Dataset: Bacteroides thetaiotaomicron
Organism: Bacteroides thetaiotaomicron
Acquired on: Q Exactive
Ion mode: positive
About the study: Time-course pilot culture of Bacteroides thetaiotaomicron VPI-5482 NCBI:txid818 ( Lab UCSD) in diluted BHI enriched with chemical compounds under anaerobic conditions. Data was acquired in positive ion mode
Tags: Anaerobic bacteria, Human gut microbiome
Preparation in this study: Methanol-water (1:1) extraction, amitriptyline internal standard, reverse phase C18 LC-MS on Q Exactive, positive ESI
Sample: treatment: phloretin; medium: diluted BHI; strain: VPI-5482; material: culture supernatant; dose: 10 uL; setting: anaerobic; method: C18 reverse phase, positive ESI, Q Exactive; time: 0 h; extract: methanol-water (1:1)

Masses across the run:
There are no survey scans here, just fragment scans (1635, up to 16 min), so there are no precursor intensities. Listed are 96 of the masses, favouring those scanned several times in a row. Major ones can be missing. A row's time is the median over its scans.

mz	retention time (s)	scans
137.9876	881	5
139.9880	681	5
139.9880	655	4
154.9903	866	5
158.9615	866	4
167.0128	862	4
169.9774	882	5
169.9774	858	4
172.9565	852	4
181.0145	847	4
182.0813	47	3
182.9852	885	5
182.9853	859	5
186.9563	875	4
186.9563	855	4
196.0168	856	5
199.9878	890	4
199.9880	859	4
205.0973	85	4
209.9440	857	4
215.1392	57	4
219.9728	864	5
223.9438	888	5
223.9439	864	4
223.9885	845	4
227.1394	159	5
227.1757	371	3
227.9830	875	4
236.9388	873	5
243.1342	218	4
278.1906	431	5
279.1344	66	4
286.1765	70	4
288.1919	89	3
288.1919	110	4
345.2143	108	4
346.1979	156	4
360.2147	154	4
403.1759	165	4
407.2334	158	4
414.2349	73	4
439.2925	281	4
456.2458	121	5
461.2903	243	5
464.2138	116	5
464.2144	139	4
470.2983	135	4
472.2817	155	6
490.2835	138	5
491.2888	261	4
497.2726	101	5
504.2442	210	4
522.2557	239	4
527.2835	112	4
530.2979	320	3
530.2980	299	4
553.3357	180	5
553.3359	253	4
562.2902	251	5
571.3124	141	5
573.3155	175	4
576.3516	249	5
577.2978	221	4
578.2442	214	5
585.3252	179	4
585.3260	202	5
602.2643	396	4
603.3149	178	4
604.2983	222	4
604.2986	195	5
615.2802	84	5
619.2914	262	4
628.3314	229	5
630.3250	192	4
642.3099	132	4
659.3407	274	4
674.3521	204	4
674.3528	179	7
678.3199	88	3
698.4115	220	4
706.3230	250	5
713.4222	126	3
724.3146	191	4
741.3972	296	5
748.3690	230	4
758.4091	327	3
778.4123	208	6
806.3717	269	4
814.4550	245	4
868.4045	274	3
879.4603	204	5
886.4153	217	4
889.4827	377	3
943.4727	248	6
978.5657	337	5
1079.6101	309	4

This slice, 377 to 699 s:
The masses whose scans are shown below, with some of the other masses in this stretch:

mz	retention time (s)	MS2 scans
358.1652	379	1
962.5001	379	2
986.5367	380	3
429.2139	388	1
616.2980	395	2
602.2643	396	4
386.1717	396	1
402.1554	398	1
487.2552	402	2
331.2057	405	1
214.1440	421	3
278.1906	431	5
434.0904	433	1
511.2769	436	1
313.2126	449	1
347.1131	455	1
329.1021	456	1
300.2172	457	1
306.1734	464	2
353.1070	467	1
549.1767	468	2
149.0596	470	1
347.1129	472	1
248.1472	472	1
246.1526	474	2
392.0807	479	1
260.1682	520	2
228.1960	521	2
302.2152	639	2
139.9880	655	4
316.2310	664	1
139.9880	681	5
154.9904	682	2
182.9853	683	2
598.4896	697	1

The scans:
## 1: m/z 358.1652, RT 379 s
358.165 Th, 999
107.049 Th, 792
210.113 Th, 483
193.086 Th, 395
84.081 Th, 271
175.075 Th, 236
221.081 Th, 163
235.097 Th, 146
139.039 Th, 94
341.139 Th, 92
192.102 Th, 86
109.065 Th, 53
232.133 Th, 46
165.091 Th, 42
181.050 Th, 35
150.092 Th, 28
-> Fragments: 210.113 C11H16NO3+, 107.049 C7H7O+. Ion formula C20H24NO5+; adduct and structure open. (p = 1.00) Class: Linear 1,3-diarylpropanoids.

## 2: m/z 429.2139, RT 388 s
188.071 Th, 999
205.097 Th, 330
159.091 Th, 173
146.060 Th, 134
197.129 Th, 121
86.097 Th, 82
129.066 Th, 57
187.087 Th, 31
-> Peaks explained: 205.097 C11H13N2O2+, 188.071 C11H10NO2+. Ion formula C22H29N4O5+; adduct and structure open. (p = 0.96)

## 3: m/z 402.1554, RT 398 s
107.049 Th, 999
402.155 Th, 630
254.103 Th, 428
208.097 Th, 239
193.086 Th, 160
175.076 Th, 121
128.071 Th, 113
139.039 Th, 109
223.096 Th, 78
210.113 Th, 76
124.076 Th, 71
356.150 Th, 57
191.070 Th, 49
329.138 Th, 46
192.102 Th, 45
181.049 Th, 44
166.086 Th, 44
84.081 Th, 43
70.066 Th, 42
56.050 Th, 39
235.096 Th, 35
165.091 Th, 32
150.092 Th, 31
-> Peaks explained: 254.103 C12H16NO5+, 208.097 C11H14NO3+, 107.049 C7H7O+. C21H24NO7+; most likely C21H23NO7 as [M+H]+. No structure assigned. (p = 0.95)

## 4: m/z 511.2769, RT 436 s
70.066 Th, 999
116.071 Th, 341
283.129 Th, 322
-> Fragments: 283.129 C13H19N2O5+, 116.071 C5H10NO2+, 70.066 C4H8N+. C24H39N4O8+; most likely C24H38N4O8 as [M+H]+. No structure assigned. (p = 0.95)

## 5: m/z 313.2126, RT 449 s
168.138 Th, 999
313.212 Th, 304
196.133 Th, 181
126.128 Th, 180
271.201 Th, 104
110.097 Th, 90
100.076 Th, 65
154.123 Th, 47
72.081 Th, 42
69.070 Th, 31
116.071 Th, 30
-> Peaks explained: 196.133 C11H18NO2+, 168.138 C10H18NO+, 126.128 C8H16N+. Best ion formula, uncertain: C16H29N2O4+. (p = 0.66)

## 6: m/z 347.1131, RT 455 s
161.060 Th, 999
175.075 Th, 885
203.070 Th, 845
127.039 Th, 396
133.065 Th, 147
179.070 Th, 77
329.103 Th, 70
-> Fragments: 175.075 C11H11O2+, 161.060 C10H9O2+. C18H19O7+; most likely C18H18O7 as [M+H]+. No structure assigned. (p = 0.92).
Candidates for C18H18O7 [M+H]+, with the chance of each: Dothideomynone B, CC1=CC2=C(Cc3c(O)cc(C)oc3=O)C(=O)C(C)(O)C(O)C2=CO1: 0.13; none of these: 0.87

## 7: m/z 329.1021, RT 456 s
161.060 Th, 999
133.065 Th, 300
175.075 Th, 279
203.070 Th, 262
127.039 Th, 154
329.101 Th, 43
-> Elutes with scan 6, and the two masses fit one molecule, C18H18O7, as [M+H]+ there and [M+H-H2O]+ here. The ion is then C18H17O6+.

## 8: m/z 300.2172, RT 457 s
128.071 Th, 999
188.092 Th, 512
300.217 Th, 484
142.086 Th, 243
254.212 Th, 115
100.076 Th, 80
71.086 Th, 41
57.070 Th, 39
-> Fragment formulas: 188.092 C8H14NO4+, 128.071 C6H10NO2+. C16H30NO4+; most likely C16H29NO4 as [M+H]+. No structure assigned. (p = 0.99). Class: Carboxylic acids and derivatives.
Candidates for C16H29NO4 [M+H]+, with the chance of each: 4-(2-ethylhexoxy)-4-oxo-2-pyrrolidin-1-ylbutanoic acid, CCCCC(CC)COC(=O)CC(C(=O)O)N1CCCC1: 0.22; CCCCC(CC)COC(=O)CCN1CCCC1C(=O)O (in silico): 0.08; none of these: 0.70

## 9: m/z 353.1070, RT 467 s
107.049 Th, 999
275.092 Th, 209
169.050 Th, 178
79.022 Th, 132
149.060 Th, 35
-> Fragments with one fitting formula: 169.050 C8H9O4+, 107.049 C7H7O+.

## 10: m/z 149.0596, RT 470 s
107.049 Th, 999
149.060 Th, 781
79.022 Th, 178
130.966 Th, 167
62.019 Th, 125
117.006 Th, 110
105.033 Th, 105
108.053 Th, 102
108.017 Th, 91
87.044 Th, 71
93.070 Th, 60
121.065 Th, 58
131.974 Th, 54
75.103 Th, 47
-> Mass differences fit C2H2O to 107.049. Peaks explained: 107.049 C7H7O+, 105.033 C7H5O+, 93.070 C7H9+. C9H9O2+; most likely C9H8O2 as [M+H]+. No structure assigned. (p = 0.84).
Candidates for C9H10O3 [M+H-H2O]+, with the chance of each: 3-(4-hydroxyphenyl)propionic acid, O=C(O)CCc1ccc(O)cc1: 0.07; 3-(2-hydroxyphenyl)propanoate, O=C(O)CCc1ccccc1O: 0.05; none of these: 0.88

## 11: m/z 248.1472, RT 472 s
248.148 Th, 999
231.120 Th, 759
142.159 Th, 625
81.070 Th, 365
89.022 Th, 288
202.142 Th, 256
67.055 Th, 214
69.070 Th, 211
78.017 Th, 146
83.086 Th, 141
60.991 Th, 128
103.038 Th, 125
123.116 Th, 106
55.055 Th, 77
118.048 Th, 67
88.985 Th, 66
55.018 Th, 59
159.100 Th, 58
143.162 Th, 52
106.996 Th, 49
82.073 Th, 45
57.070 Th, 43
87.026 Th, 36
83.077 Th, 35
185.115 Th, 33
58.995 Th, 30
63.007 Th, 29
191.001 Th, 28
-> Mass differences fit NH3 to 231.120. Ranked ion formulas (unconfirmed): C15H22NS+, score 0.85. Top candidate: [M+H]+ of C15H21NS. Under C15H22NS+: peaks explained: 231.120 C15H19S+, 81.070 C6H9+.

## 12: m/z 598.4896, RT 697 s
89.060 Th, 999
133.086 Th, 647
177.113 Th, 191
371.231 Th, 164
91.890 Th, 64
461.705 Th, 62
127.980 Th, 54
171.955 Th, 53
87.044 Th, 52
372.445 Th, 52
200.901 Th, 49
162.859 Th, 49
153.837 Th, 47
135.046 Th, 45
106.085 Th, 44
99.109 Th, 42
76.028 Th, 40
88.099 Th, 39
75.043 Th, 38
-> C31H68NO9+; most likely C31H64O9 as [M+NH4]+. No structure assigned. (p = 0.91). Class: Organooxygen compounds. A better scan would help confirm this.
Candidates for C31H64O9 [M+NH4]+, with the chance of each: CCCCCCCCCCCCCCCOCCOCCOCCOCCOCCOCCOCCOCCO: 0.43; CC(C)CCCC(C)CCCC(C)CCOCCOCCOCCOCCOCCOCCOCCOCCO: 0.05; CCCCCCCCCCCCCOCC(C)OCC(C)OCCOCCOCCOCCOCCOCCO: 0.03; none of these: 0.49

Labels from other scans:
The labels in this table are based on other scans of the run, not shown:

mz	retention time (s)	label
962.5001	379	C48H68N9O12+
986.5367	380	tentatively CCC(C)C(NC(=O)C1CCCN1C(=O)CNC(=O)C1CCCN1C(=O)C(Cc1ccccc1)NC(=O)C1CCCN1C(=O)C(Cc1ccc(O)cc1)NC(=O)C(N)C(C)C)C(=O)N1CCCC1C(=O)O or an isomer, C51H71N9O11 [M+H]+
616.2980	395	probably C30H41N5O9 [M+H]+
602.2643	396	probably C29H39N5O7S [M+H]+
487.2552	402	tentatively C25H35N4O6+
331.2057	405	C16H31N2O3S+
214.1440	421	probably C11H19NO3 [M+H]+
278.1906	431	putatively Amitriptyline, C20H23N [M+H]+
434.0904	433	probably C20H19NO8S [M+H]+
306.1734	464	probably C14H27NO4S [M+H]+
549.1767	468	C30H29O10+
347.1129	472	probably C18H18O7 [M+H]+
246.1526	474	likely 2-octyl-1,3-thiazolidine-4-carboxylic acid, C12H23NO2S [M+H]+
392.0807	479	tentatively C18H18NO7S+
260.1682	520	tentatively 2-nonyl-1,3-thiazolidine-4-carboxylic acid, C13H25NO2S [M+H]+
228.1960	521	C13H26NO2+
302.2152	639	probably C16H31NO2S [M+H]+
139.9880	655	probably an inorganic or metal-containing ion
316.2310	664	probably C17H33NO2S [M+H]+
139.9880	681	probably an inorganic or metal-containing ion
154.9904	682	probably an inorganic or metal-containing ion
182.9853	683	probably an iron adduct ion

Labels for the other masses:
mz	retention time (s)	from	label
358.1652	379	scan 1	C20H24NO5+
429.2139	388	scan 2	C22H29N4O5+
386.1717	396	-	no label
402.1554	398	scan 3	probably C21H23NO7 [M+H]+
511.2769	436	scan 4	probably C24H38N4O8 [M+H]+
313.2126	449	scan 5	tentatively C16H29N2O4+
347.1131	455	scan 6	probably C18H18O7 [M+H]+
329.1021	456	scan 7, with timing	probably [M+H-H2O]+ of the molecule that gives 347.1131 (C18H18O7)
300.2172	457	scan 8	probably C16H29NO4 [M+H]+
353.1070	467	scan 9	no label
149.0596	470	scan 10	probably C9H8O2 [M+H]+
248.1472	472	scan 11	no label
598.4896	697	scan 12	probably C31H64O9 [M+NH4]+, in a PEG-type series, so probably a contaminant

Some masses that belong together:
- At 455 s, 2 masses probably come from one molecule, C18H18O7: 347.1131 [M+H]+ and 329.1021 [M+H-H2O]+.